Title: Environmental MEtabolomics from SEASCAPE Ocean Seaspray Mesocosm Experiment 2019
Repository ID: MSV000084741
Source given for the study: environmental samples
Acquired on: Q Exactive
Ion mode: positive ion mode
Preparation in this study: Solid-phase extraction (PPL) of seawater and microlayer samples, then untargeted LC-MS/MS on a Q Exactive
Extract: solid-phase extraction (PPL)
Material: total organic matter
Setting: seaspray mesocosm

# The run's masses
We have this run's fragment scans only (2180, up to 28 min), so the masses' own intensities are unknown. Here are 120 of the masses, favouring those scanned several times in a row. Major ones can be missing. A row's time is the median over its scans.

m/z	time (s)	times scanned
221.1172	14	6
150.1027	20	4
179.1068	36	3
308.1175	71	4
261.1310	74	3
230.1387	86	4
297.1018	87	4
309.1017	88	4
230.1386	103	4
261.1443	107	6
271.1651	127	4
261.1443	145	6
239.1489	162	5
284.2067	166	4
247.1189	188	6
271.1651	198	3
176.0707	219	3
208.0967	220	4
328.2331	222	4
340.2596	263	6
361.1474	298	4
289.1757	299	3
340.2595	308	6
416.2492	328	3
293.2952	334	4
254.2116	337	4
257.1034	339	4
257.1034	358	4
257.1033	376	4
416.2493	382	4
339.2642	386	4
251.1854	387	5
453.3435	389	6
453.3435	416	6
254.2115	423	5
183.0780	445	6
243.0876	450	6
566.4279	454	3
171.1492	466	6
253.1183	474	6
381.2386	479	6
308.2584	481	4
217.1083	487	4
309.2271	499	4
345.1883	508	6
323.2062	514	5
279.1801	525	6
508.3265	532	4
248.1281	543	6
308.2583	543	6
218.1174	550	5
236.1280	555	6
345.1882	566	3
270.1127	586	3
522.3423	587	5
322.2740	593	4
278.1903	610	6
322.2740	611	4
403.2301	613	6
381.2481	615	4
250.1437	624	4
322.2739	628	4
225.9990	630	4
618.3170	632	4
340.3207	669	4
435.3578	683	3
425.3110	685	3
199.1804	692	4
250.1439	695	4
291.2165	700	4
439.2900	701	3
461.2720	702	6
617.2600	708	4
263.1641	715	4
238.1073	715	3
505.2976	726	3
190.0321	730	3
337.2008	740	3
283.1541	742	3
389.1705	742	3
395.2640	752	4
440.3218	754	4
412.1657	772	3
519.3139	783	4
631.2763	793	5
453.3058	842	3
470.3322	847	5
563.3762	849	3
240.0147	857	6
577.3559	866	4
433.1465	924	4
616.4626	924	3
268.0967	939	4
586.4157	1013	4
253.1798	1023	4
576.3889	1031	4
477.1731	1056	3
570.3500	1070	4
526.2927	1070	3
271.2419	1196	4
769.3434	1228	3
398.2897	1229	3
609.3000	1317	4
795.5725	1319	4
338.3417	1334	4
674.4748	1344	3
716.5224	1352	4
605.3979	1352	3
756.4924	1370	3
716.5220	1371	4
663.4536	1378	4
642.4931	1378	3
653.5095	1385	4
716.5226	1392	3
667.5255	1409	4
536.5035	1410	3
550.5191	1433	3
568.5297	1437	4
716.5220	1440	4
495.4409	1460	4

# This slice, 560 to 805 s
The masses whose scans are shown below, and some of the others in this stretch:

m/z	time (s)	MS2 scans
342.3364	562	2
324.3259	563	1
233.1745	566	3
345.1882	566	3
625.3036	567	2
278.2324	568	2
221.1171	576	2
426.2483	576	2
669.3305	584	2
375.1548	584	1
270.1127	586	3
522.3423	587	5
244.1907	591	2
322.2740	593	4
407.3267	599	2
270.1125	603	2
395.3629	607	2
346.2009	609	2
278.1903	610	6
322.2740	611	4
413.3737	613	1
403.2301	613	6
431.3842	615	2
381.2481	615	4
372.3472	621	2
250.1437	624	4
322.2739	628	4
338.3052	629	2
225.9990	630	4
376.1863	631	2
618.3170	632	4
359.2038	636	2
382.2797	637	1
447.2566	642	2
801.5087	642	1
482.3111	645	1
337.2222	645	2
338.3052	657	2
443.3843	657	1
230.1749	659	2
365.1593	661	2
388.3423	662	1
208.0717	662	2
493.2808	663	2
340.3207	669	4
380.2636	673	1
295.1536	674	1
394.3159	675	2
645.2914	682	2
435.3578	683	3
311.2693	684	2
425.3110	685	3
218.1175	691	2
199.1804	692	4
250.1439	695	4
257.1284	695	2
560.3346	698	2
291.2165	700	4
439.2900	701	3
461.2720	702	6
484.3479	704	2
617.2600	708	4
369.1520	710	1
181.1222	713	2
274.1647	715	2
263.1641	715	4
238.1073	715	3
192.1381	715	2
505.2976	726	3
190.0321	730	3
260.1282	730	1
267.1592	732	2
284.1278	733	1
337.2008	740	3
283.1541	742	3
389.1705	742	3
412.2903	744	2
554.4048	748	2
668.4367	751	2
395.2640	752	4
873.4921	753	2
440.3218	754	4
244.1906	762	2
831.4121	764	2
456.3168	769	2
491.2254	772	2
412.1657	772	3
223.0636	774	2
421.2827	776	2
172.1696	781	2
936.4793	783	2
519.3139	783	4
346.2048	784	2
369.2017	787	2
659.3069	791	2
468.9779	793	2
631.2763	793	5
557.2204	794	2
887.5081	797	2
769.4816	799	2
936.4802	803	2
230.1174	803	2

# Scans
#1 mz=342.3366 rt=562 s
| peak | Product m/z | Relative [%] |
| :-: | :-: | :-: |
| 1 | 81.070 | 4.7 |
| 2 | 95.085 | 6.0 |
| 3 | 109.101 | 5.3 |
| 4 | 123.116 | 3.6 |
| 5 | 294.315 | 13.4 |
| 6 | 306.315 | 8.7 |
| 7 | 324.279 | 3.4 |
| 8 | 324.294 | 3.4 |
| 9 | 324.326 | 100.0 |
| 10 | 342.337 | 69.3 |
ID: Ion formula C21H44NO2+; adduct and structure open.
Peak assignments:
81.070: C6H9+
95.085: C7H11+
109.101: C8H13+
294.315: C20H40N+
306.315: C21H40N+
324.326: C21H42NO+
342.337: C21H44NO2+ precursor

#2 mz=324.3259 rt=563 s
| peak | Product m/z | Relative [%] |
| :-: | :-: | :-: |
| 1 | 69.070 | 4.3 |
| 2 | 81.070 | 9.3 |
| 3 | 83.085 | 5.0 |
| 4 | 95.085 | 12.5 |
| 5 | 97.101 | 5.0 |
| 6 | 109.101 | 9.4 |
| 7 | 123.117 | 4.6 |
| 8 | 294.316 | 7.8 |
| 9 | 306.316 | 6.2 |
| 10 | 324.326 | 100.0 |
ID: Ion formula C21H42NO+; adduct and structure open.
Peak assignments:
69.070: C5H9+
81.070: C6H9+
83.085: C6H11+
95.085: C7H11+
97.101: C7H13+
109.101: C8H13+
123.117: C9H15+
294.316: C20H40N+
306.316: C21H40N+
324.326: C21H42NO+ precursor

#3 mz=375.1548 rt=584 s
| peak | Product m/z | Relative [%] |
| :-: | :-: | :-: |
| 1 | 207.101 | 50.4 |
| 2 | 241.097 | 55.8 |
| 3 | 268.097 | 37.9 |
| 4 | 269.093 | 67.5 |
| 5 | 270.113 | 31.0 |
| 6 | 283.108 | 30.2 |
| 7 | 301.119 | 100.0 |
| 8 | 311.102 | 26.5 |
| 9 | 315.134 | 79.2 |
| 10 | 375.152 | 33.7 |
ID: Likely formula C19H22N2O6 ([M+H]+, ion C19H23N2O6+).
Peak assignments:
207.101: C12H15O3+
241.097: C14H13N2O2+
268.097: C16H14NO3+
269.093: C15H13N2O3+
270.113: C16H16NO3+
283.108: C16H15N2O3+
301.119: C16H17N2O4+
311.102: C17H15N2O4+
315.134: C17H19N2O4+
375.152: C19H23N2O6+ precursor

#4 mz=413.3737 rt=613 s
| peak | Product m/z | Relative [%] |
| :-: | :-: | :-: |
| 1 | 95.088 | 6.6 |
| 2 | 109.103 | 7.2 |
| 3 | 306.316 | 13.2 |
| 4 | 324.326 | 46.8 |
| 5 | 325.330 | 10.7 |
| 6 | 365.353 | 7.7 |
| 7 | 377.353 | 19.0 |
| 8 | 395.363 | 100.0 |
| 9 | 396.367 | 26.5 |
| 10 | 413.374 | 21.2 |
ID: Likely formula C24H48N2O3 ([M+H]+, ion C24H49N2O3+).
Peak assignments:
306.316: C21H40N+
324.326: C21H42NO+
365.353: C23H45N2O+
377.353: C24H45N2O+
395.363: C24H47N2O2+
413.374: C24H49N2O3+ precursor

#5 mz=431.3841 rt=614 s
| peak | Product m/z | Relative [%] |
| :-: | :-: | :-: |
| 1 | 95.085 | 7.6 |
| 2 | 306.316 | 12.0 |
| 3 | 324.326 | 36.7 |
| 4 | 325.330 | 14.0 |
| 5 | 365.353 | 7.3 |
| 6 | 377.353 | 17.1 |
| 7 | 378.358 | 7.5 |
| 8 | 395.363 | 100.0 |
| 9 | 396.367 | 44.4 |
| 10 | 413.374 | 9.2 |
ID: Likely formula C24H50N2O4 ([M+H]+, ion C24H51N2O4+).
Peak assignments:
95.085: C7H11+
306.316: C21H40N+
324.326: C21H42NO+
365.353: C23H45N2O+
377.353: C24H45N2O+
395.363: C24H47N2O2+
413.374: C24H49N2O3+

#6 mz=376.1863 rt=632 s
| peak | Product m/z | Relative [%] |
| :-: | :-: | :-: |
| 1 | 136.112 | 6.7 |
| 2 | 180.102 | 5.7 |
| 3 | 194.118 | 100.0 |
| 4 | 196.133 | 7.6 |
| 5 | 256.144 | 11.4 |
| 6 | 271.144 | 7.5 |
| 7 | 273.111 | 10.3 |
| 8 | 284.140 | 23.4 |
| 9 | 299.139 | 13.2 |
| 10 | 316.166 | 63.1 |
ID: Ion formula C19H26N3O5+; adduct and structure open.
Peak assignments:
136.112: C9H14N+
180.102: C10H14NO2+
194.118: C11H16NO2+
196.133: C11H18NO2+
256.144: C15H18N3O+
271.144: C16H19N2O2+
273.111: C14H15N3O3+•
284.140: C16H18N3O2+
299.139: C17H19N2O3+
316.166: C17H22N3O3+

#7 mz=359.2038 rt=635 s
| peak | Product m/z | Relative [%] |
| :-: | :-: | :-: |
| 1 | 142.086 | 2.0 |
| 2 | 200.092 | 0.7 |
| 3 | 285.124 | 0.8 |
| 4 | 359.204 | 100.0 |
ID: Ion formula C16H32NaO7+; adduct and structure open. This ion alone may not settle the call.

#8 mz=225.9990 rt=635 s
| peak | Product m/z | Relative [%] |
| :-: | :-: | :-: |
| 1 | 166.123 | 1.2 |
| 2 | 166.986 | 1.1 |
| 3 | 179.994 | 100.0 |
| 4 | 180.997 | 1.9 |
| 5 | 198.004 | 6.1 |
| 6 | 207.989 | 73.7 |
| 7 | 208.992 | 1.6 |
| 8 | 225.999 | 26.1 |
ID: [M+H]+ of C9H7NO2S2, probably 2-(1,3-benzothiazol-2-ylsulfanyl)acetic acid, O=C(O)CSc1nc2ccccc2s1. Likely class: Benzothiazoles.
Peak assignments:
179.994: C8H6NS2+
198.004: C8H8NOS2+
207.989: C9H6NOS2+
225.999: C9H8NO2S2+ precursor
Ranked candidates for C9H7NO2S2 [M+H]+:
0.79 2-(1,3-benzothiazol-2-ylsulfanyl)acetic acid, O=C(O)CSc1nc2ccccc2s1
0.21 none of these

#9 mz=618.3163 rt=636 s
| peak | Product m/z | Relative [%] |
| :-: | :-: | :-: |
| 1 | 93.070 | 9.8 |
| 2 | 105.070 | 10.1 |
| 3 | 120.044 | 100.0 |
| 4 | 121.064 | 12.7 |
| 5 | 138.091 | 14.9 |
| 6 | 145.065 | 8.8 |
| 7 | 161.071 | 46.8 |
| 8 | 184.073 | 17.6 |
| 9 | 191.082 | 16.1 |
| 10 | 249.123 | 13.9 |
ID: Likely formula C35H43N3O7 ([M+H]+, ion C35H44N3O7+).
Peak assignments:
93.070: C7H9+
105.070: C8H9+
120.044: C7H6NO+
121.064: C8H9O+
138.091: C8H12NO+
145.065: C10H9O+
161.071: C9H9N2O+
191.082: C10H11N2O2+
249.123: C13H17N2O3+

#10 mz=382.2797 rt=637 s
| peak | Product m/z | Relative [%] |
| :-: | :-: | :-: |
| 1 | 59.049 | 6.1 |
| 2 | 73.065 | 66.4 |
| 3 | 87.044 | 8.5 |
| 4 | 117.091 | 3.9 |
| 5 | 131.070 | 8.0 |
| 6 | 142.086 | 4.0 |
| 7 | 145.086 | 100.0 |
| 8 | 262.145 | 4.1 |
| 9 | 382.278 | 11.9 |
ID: Likely formula C18H36O7 ([M+NH4]+, ion C18H40NO7+).
Peak assignments:
59.049: C3H7O+
73.065: C4H9O+
87.044: C4H7O2+
131.070: C6H11O3+
145.086: C7H13O3+
382.278: C18H40NO7+ precursor

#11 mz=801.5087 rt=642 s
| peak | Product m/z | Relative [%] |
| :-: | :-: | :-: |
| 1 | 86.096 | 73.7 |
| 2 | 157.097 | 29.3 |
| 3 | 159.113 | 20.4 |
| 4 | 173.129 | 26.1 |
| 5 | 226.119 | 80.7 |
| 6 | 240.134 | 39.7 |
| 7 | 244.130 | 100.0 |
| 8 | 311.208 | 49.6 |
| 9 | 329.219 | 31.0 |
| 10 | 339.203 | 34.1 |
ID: Ion formula C37H69N8O11+; adduct and structure open. Likely class: Carboxylic acids and derivatives.
Peak assignments:
86.096: C5H12N+
157.097: C7H13N2O2+
159.113: C7H15N2O2+
173.129: C8H17N2O2+
226.119: C10H16N3O3+
240.134: C11H18N3O3+
311.208: C15H27N4O3+

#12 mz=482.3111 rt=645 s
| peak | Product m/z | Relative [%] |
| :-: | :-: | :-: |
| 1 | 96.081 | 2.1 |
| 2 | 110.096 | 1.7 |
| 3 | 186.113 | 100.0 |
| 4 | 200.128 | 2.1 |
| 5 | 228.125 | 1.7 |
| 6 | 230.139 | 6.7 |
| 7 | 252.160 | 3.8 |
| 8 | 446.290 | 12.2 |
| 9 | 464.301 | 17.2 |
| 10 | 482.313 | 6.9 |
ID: Ion formula C26H44NO7+; adduct and structure open.
Peak assignments:
186.113: C9H16NO3+
230.139: C11H20NO4+
446.290: C26H40NO5+
464.301: C26H42NO6+
482.313: C26H44NO7+ precursor

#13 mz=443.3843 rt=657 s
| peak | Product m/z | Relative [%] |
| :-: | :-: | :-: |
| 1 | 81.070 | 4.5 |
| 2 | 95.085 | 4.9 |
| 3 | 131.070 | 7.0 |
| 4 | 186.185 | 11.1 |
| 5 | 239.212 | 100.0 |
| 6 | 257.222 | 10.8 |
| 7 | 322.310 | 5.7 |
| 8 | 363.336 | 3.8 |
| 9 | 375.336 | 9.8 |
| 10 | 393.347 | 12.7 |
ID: Likely formula C25H50N2O4 ([M+H]+, ion C25H51N2O4+).
Peak assignments:
81.070: C6H9+
95.085: C7H11+
131.070: C6H11O3+
186.185: C11H24NO+
239.212: C14H27N2O+
257.222: C14H29N2O2+
322.310: C21H40NO+
375.336: C24H43N2O+
393.347: C24H45N2O2+

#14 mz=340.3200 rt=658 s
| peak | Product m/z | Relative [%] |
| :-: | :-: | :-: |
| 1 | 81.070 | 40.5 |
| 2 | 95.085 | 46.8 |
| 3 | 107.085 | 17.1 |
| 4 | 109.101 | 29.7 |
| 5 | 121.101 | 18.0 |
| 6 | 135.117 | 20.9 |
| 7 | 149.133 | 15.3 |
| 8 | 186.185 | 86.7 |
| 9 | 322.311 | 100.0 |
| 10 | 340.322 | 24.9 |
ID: Best ion formula, uncertain: C21H42NO2+.
Peak assignments:
81.070: C6H9+
95.085: C7H11+
107.085: C8H11+
109.101: C8H13+
121.101: C9H13+
135.117: C10H15+
149.133: C11H17+
186.185: C11H24NO+
322.311: C21H40NO+
340.322: C21H42NO2+ precursor

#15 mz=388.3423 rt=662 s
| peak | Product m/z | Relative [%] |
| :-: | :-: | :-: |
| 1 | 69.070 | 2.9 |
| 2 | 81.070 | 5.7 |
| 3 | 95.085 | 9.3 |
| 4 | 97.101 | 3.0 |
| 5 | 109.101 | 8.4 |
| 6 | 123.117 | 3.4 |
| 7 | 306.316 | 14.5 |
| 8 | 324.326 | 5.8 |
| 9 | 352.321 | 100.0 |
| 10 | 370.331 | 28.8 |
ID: Likely formula C22H45NO4 ([M+H]+, ion C22H46NO4+).
Peak assignments:
81.070: C6H9+
95.085: C7H11+
109.101: C8H13+
306.316: C21H40N+
324.326: C21H42NO+
352.321: C22H42NO2+
370.331: C22H44NO3+

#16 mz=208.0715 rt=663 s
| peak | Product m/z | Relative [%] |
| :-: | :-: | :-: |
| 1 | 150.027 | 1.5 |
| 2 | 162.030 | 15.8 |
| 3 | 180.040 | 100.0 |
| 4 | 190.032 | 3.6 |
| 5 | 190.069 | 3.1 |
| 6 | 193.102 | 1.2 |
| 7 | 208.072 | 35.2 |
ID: Likely formula C9H9N3O3 ([M+H]+, ion C9H10N3O3+).
Peak assignments:
162.030: C7H4N3O2+
180.040: C7H6N3O3+
208.072: C9H10N3O3+ precursor

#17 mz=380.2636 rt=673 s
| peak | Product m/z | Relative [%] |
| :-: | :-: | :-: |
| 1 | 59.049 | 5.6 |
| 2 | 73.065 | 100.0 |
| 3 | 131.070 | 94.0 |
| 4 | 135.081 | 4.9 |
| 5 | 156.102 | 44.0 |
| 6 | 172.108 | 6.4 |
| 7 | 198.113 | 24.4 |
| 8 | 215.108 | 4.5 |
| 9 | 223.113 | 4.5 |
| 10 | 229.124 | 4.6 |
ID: Best ion formula, uncertain: C18H38NO7+. This ion alone may not settle the call.
Peak assignments:
59.049: C3H7O+
73.065: C4H9O+
131.070: C6H11O3+
135.081: C9H11O+
156.102: C8H14NO2+
198.113: C10H16NO3+

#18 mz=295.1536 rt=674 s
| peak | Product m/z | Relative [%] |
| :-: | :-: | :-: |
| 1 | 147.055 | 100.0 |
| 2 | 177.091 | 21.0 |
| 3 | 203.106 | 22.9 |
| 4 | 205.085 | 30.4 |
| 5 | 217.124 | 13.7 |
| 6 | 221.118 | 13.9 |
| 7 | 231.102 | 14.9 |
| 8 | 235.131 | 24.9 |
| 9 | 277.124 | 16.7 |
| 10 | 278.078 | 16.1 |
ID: Best ion formula, uncertain: C16H23O5+.
Peak assignments:
177.091: C11H13O2+
205.085: C12H13O3+
221.118: C13H17O3+
231.102: C14H15O3+

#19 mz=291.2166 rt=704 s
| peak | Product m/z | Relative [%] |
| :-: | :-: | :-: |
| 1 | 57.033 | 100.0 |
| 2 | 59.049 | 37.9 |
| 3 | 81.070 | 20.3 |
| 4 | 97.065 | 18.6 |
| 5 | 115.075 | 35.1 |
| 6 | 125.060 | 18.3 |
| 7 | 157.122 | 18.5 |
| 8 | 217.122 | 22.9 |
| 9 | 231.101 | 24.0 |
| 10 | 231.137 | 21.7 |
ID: Likely formula C15H30O5 ([M+H]+, ion C15H31O5+).
Peak assignments:
57.033: C3H5O+
59.049: C3H7O+
81.070: C6H9+
97.065: C6H9O+
115.075: C6H11O2+
125.060: C7H9O2+
157.122: C9H17O2+
Ranked candidates:
0.24 C=CCOCC(C)OCC(C)OCC(C)OCC(C)O as [M+H]+
0.08 2-[2-[2-(2-prop-2-enoxypropoxy)propoxy]propoxy]propan-1-ol, C=CCOC(C)COC(C)COC(C)COC(C)CO as [M+H]+
0.04 PPG (5), CC(O)COC(C)COC(C)COC(C)COC(C)CO as [M+H-H2O]+
0.64 none of these

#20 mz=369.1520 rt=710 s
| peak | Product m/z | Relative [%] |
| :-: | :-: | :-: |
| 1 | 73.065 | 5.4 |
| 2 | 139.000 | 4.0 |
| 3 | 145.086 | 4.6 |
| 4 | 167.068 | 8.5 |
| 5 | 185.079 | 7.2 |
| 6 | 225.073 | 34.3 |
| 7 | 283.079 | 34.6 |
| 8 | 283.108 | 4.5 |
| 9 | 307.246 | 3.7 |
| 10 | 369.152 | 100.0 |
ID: Likely formula C16H26O8 ([M+Na]+, ion C16H26NaO8+).
Peak assignments:
73.065: C4H9O+
139.000: C4H4NaO4+
145.086: C7H13O3+
167.068: C7H12NaO3+
185.079: C7H14NaO4+
225.073: C9H14NaO5+
283.079: C11H16NaO7+
369.152: C16H26NaO8+ precursor

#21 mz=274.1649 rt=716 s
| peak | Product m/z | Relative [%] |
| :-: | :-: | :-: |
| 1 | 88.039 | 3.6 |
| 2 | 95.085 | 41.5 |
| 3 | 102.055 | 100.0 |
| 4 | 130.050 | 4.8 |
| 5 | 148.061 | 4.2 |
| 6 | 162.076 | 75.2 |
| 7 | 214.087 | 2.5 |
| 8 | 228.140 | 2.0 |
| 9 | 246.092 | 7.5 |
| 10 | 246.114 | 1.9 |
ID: Likely formula C13H23NO5 ([M+H]+, ion C13H24NO5+). Likely class: Carboxylic acids and derivatives.
Peak assignments:
95.085: C7H11+
102.055: C4H8NO2+
130.050: C5H8NO3+
148.061: C5H10NO4+
162.076: C6H12NO4+

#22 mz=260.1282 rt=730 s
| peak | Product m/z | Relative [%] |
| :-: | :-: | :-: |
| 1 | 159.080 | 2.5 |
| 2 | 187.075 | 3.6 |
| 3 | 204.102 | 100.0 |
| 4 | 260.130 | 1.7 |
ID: Likely formula C15H17NO3 ([M+H]+, ion C15H18NO3+).
Peak assignments:
204.102: C12H14NO2+
260.130: C15H18NO3+ precursor

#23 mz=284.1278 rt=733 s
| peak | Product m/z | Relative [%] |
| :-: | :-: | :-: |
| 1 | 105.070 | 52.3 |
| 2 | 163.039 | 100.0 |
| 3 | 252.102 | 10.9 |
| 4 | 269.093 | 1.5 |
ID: Likely formula C17H17NO3 ([M+H]+, ion C17H18NO3+). Likely class: Benzene and substituted derivatives.
Peak assignments:
105.070: C8H9+
163.039: C9H7O3+
252.102: C16H14NO2+
Ranked candidates for C17H17NO3 [M+H]+:
0.30 methyl 2-(2-phenylethylcarbamoyl)benzoate, COC(=O)c1ccccc1C(=O)NCCc1ccccc1
0.04 3-(3,4-dihydroxyphenyl)-N-(2-phenylethyl)prop-2-enamide, O=C(C=Cc1ccc(O)c(O)c1)NCCc1ccccc1
0.04 methyl 4-(2-phenylethylcarbamoyl)benzoate, COC(=O)c1ccc(C(=O)NCCc2ccccc2)cc1
0.62 none of these

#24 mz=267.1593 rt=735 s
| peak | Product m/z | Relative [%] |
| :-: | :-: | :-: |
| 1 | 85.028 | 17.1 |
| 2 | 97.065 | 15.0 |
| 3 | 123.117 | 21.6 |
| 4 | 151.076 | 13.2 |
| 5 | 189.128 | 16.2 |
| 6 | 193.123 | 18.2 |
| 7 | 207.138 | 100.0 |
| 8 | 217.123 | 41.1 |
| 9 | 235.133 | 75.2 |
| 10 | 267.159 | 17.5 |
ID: Likely formula C15H22O4 ([M+H]+, ion C15H23O4+).
Peak assignments:
85.028: C4H5O2+
97.065: C6H9O+
123.117: C9H15+
151.076: C9H11O2+
189.128: C13H17O+
193.123: C12H17O2+
207.138: C13H19O2+
217.123: C14H17O2+
235.133: C14H19O3+
267.159: C15H23O4+ precursor

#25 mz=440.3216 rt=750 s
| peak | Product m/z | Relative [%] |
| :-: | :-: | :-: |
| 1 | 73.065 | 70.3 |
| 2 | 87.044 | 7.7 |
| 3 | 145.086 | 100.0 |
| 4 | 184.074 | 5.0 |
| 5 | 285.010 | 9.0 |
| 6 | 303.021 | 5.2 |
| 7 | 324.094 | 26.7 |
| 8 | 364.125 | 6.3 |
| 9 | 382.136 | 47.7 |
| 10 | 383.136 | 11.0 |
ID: By mass alone: 145.086 C7H13O3+, 87.044 C4H7O2+, 73.065 C4H9O+. No formula scored well. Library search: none.

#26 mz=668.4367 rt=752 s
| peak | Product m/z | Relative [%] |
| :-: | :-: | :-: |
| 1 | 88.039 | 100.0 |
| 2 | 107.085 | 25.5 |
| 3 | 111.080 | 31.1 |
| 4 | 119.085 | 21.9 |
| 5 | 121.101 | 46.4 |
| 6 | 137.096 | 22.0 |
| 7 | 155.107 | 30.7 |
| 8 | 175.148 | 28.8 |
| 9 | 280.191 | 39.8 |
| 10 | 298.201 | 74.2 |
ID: Best ion formula, uncertain: C36H62NO10+.
Peak assignments:
88.039: C3H6NO2+
107.085: C8H11+
111.080: C7H11O+
119.085: C9H11+
121.101: C9H13+
137.096: C9H13O+
155.107: C9H15O2+
175.148: C13H19+
280.191: C16H26NO3+
298.201: C16H28NO4+

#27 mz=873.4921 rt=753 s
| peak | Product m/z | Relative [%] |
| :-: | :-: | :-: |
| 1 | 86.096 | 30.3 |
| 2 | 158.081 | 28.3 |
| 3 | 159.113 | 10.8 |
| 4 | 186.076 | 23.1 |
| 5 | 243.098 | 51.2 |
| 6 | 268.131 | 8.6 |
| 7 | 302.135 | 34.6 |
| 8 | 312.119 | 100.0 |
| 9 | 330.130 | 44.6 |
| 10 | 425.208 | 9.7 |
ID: Best ion formula, uncertain: C39H69N8O14+.
Peak assignments:
86.096: C5H12N+
158.081: C7H12NO3+
159.113: C7H15N2O2+
186.076: C8H12NO4+
243.098: C10H15N2O5+
268.131: C13H14N7+
312.119: C13H18N3O6+

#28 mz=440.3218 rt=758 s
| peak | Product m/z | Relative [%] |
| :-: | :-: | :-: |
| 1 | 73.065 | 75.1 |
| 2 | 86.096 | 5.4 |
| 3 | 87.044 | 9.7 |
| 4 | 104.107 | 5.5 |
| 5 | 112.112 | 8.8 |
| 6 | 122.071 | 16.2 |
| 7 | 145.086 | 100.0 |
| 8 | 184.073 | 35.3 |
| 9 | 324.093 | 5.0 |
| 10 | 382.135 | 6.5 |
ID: By mass alone: 145.086 C7H13O3+, 122.071 C6H8N3+, 112.112 C7H14N+, 104.107 C5H14NO+, 87.044 C4H7O2+, 86.096 C5H12N+, 73.065 C4H9O+. No formula scored well. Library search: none.

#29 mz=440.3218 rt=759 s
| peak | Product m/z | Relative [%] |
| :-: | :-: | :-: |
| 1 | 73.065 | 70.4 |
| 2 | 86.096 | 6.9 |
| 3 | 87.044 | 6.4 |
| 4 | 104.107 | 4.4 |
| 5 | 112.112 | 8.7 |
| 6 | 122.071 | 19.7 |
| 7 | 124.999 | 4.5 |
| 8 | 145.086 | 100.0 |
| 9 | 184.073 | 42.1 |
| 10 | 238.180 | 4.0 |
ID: By mass alone: 145.086 C7H13O3+, 122.071 C6H8N3+, 112.112 C7H14N+, 87.044 C4H7O2+, 86.096 C5H12N+, 73.065 C4H9O+. No formula scored well. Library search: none.

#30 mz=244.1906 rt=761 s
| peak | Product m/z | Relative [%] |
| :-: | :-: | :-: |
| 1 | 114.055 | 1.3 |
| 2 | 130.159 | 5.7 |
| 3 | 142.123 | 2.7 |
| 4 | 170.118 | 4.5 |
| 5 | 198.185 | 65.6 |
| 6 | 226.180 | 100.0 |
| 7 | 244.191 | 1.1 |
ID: Tentatively 5-(dibutylamino)-5-oxopentanoic acid, CCCCN(CCCC)C(=O)CCCC(=O)O (C13H25NO3, [M+H]+).
Peak assignments:
130.159: C8H20N+
170.118: C9H16NO2+
198.185: C12H24NO+
226.180: C13H24NO2+
244.191: C13H26NO3+ precursor
Ranked candidates for C13H25NO3 [M+H]+:
0.52 5-(dibutylamino)-5-oxopentanoic acid, CCCCN(CCCC)C(=O)CCCC(=O)O
0.05 5-[bis(2-methylpropyl)amino]-5-oxopentanoic acid, CC(C)CN(CC(C)C)C(=O)CCCC(=O)O
0.43 none of these

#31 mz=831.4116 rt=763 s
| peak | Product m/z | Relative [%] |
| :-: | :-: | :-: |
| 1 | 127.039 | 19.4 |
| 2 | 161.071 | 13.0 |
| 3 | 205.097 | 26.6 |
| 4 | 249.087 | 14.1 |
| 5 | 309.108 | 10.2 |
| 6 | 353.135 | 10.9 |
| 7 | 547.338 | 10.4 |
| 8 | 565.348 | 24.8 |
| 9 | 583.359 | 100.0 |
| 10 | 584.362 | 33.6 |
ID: By mass alone: 127.039 C6H7O3+. No formula scored well. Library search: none.

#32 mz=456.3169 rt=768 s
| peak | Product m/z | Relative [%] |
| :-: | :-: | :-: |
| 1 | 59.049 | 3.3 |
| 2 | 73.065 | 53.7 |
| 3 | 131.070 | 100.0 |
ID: Likely formula C21H42O9 ([M+NH4]+, ion C21H46NO9+).
Peak assignments:
73.065: C4H9O+
131.070: C6H11O3+

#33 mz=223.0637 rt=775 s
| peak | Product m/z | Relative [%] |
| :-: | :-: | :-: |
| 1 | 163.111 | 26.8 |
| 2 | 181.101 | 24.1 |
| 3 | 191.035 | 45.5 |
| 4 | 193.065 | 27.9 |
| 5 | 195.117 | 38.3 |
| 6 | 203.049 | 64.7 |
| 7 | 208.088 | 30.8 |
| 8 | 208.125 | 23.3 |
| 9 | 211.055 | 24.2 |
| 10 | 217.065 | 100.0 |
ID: No formula scored well. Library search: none.

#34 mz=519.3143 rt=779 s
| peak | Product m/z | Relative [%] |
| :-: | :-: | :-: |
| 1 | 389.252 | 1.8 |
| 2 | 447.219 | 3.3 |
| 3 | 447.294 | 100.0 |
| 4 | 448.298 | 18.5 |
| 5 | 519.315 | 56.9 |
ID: Likely formula C24H48O10 ([M+Na]+, ion C24H48NaO10+). Likely class: Carboxylic acids and derivatives.
Ranked candidates for C24H48O10 [M+Na]+:
0.22 CC(O)COC(C)COC(C)COC(C)COC(C)COC(C)COC(C)COCCC(=O)O
0.04 CC(O)COC(C)COC(C)COC(C)COC(C)COC(C)COC(C)COC(C)C(=O)O (in silico)
0.03 CCCCCCCOCCOCCOCCOCCOCCOCCOCCOCCC(=O)O
0.03 CC(CO)OCC(C)OCC(C)OCC(C)OCC(C)OCC(C)OCC(C)OCCC(=O)O (in silico)
0.68 none of these

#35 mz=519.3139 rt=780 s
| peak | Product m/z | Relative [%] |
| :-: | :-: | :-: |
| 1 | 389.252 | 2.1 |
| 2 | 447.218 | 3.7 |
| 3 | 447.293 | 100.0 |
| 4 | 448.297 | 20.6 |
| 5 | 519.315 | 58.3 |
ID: Likely formula C24H48O10 ([M+Na]+, ion C24H48NaO10+).
Peak assignments:
447.293: C21H44NaO8+
519.315: C24H48NaO10+ precursor
Ranked candidates for C24H48O10 [M+Na]+:
0.22 CC(O)COC(C)COC(C)COC(C)COC(C)COC(C)COC(C)COCCC(=O)O
0.04 CC(O)COC(C)COC(C)COC(C)COC(C)COC(C)COC(C)COC(C)C(=O)O (in silico)
0.03 CCCCCCCOCCOCCOCCOCCOCCOCCOCCOCCC(=O)O
0.03 CC(CO)OCC(C)OCC(C)OCC(C)OCC(C)OCC(C)OCC(C)OCCC(=O)O (in silico)
0.68 none of these

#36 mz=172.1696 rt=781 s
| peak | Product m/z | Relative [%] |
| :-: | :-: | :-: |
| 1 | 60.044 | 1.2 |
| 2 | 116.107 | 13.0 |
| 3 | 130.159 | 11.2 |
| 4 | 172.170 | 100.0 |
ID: [M+H]+ of C10H21NO, probably N,N-Dibutylacetamide, CCCCN(CCCC)C(C)=O.
Peak assignments:
60.044: C2H6NO+
116.107: C6H14NO+
130.159: C8H20N+
172.170: C10H22NO+ precursor
Ranked candidates for C10H21NO [M+H]+:
0.71 N,N-Dibutylacetamide, CCCCN(CCCC)C(C)=O
0.29 none of these

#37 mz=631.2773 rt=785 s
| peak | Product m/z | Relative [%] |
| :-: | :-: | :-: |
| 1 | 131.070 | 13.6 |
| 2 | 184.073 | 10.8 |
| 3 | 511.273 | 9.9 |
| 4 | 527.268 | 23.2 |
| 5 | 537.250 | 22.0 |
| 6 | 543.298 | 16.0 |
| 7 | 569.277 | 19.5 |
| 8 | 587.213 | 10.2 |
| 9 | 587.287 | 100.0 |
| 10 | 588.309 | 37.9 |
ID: Precursor loses CO2 to 587.287. By mass alone: 131.070 C6H11O3+. No formula scored well. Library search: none.

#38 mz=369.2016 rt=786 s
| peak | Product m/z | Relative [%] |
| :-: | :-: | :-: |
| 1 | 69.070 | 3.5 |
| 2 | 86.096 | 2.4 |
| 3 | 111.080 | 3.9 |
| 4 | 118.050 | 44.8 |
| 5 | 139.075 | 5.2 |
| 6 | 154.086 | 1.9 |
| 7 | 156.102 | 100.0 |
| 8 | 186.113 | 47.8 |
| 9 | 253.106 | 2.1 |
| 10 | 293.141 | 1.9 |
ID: Ranked ion formulas (unconfirmed): C18H29N2O6+ 0.84. If right, neutral C18H28N2O6, [M+H]+. If C18H29N2O6+: fragment formulas: 186.113 C9H16NO3+, 156.102 C8H14NO2+, 139.075 C8H11O2+, 118.050 C4H8NO3+. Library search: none.

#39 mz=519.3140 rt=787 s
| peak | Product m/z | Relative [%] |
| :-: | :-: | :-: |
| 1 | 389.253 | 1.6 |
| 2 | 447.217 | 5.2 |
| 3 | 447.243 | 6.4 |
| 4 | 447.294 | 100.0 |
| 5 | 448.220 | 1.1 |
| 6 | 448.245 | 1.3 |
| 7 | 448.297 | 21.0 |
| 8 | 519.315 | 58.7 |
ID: Likely formula C24H48O10 ([M+Na]+, ion C24H48NaO10+). Likely class: Carboxylic acids and derivatives.
Ranked candidates for C24H48O10 [M+Na]+:
0.22 CC(O)COC(C)COC(C)COC(C)COC(C)COC(C)COC(C)COCCC(=O)O
0.04 CC(O)COC(C)COC(C)COC(C)COC(C)COC(C)COC(C)COC(C)C(=O)O (in silico)
0.03 CCCCCCCOCCOCCOCCOCCOCCOCCOCCOCCC(=O)O
0.03 CC(CO)OCC(C)OCC(C)OCC(C)OCC(C)OCC(C)OCC(C)OCCC(=O)O (in silico)
0.68 none of these

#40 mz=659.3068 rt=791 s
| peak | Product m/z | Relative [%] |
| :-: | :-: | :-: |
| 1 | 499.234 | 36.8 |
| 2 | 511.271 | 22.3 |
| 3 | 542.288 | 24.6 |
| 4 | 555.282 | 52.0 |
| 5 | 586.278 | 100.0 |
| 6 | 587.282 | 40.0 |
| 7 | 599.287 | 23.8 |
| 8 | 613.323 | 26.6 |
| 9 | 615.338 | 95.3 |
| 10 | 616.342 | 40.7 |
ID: Likely formula C36H42N4O8 ([M+H]+, ion C36H43N4O8+). Likely class: Tetrapyrroles and derivatives. A better scan would help confirm this.
Peak assignments:
511.271: C31H35N4O3+
555.282: C29H39N4O7+
599.287: C34H39N4O6+

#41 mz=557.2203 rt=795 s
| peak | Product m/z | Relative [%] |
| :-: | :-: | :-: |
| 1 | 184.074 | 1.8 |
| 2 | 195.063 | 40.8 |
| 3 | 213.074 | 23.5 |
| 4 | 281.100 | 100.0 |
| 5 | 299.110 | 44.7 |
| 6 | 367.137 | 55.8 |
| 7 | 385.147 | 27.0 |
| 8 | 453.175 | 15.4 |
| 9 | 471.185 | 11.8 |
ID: [M+Na]+ of C24H38O13, probably CC(O)CC(=O)OC(C)CC(=O)OC(C)CC(=O)OC(C)CC(=O)OC(C)CC(=O)OC(C)CC(=O)O.
Peak assignments:
195.063: C8H12NaO4+
213.074: C8H14NaO5+
281.100: C12H18NaO6+
299.110: C12H20NaO7+
367.137: C16H24NaO8+
385.147: C16H26NaO9+
453.175: C22H29O10+
Ranked candidates for C24H38O13 [M+Na]+:
0.79 CC(O)CC(=O)OC(C)CC(=O)OC(C)CC(=O)OC(C)CC(=O)OC(C)CC(=O)OC(C)CC(=O)O
0.21 none of these

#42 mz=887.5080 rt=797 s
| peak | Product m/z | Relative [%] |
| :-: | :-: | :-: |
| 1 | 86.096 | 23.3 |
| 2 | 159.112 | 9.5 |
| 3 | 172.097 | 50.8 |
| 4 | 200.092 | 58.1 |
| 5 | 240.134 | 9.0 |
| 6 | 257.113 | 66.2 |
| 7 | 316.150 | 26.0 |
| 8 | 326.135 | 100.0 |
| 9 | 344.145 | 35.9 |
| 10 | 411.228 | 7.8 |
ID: By mass alone: 172.097 C8H14NO3+, 86.096 C5H12N+. Often a marker: 86.096 (leucine or isoleucine immonium); isomers are possible. No formula scored well. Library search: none.

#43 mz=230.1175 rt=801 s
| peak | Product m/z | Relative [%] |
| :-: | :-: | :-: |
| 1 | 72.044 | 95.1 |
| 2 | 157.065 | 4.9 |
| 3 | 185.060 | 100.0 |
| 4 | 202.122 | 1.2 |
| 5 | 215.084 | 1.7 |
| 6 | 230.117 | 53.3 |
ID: Likely formula C14H15NO2 ([M+H]+, ion C14H16NO2+).
Peak assignments:
72.044: C3H6NO+
157.065: C11H9O+
185.060: C12H9O2+
230.117: C14H16NO2+ precursor
Ranked candidates for C14H15NO2 [M+H]+:
0.15 Cc1oc(-c2ccccc2)cc1C(=O)N(C)C (in silico)
0.85 none of these

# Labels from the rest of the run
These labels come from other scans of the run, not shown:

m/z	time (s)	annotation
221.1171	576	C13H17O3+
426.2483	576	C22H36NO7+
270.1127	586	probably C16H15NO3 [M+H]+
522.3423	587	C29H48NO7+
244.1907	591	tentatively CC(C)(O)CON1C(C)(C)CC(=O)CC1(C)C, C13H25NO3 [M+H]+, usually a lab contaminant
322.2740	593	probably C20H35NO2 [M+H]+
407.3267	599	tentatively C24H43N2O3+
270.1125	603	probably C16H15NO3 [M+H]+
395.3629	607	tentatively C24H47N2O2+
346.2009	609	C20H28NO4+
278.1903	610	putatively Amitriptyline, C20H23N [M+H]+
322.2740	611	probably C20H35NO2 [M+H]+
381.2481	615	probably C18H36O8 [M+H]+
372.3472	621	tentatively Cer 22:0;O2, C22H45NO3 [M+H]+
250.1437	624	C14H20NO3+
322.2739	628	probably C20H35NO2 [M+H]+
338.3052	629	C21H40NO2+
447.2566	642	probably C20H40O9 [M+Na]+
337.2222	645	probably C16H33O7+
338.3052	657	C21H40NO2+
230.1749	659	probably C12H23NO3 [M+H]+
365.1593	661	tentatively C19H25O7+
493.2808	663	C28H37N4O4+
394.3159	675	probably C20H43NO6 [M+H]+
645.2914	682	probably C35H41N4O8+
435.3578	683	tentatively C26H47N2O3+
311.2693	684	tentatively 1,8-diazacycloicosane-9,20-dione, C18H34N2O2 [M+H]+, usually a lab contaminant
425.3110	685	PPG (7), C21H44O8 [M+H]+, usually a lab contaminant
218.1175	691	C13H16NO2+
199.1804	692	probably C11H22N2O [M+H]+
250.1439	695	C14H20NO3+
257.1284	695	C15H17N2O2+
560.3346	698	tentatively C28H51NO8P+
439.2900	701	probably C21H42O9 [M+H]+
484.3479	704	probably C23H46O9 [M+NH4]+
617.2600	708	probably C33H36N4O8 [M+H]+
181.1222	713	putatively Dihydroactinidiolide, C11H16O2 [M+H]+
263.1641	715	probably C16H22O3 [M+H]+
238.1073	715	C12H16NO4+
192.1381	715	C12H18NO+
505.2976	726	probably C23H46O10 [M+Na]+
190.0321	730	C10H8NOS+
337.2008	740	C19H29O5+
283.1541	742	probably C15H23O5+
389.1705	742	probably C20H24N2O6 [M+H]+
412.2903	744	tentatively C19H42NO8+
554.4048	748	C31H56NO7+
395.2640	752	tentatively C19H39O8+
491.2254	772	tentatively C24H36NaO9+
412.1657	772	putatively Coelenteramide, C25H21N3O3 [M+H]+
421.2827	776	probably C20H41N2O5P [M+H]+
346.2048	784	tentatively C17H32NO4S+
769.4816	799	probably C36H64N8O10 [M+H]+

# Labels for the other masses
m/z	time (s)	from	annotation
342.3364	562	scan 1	C21H44NO2+
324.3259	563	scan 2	C21H42NO+
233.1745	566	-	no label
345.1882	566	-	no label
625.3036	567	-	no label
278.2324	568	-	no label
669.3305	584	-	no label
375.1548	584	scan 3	probably C19H22N2O6 [M+H]+
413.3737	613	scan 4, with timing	probably [M+H-H2O]+ of the molecule that gives 431.3842 (C24H50N2O4)
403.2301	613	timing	probably [M+Na]+ of the molecule that gives 381.2481 (C18H36O8)
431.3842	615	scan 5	probably C24H50N2O4 [M+H]+
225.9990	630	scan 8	likely 2-(1,3-benzothiazol-2-ylsulfanyl)acetic acid, C9H7NO2S2 [M+H]+, usually a lab contaminant
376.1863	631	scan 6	C19H26N3O5+
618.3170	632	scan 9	probably C35H43N3O7 [M+H]+
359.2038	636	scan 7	probably C16H32NaO7+
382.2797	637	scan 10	probably C18H36O7 [M+NH4]+
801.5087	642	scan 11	C37H69N8O11+
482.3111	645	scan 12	C26H44NO7+
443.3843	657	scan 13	probably C25H50N2O4 [M+H]+
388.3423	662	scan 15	probably C22H45NO4 [M+H]+
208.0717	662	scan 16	probably C9H9N3O3 [M+H]+
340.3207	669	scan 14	tentatively C21H42NO2+
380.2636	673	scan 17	tentatively C18H38NO7+
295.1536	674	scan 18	tentatively C16H23O5+
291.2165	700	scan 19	probably C15H30O5 [M+H]+
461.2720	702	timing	probably [M+Na]+ of the molecule that gives 439.2900 (C21H42O9)
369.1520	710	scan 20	probably C16H26O8 [M+Na]+
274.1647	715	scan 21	probably C13H23NO5 [M+H]+
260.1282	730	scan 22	probably C15H17NO3 [M+H]+
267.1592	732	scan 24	probably C15H22O4 [M+H]+
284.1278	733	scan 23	probably C17H17NO3 [M+H]+
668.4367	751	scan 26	tentatively C36H62NO10+
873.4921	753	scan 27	tentatively C39H69N8O14+
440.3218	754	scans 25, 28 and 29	no label
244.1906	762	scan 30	tentatively 5-(dibutylamino)-5-oxopentanoic acid, C13H25NO3 [M+H]+
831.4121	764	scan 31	no label
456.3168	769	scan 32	probably C21H42O9 [M+NH4]+
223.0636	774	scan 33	no label
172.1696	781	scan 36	likely N,N-Dibutylacetamide, C10H21NO [M+H]+, usually a lab contaminant
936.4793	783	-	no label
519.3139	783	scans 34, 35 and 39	probably C24H48O10 [M+Na]+
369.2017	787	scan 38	no label
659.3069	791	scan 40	probably C36H42N4O8 [M+H]+
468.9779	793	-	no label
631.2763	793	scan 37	no label
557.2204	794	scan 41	likely CC(O)CC(=O)OC(C)CC(=O)OC(C)CC(=O)OC(C)CC(=O)OC(C)CC(=O)OC(C)CC(=O)O, C24H38O13 [M+Na]+, usually a lab contaminant
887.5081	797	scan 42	no label
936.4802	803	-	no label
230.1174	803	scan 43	probably C14H15NO2 [M+H]+

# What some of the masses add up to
- At 615 s, 2 masses probably come from one molecule, C24H50N2O4: 431.3842 [M+H]+ and 413.3737 [M+H-H2O]+.
- At 615 s, 2 masses probably come from one molecule, C18H36O8: 381.2481 [M+H]+ and 403.2301 [M+Na]+.
- At 701 s, 2 masses probably come from one molecule, C21H42O9: 439.2900 [M+H]+ and 461.2720 [M+Na]+.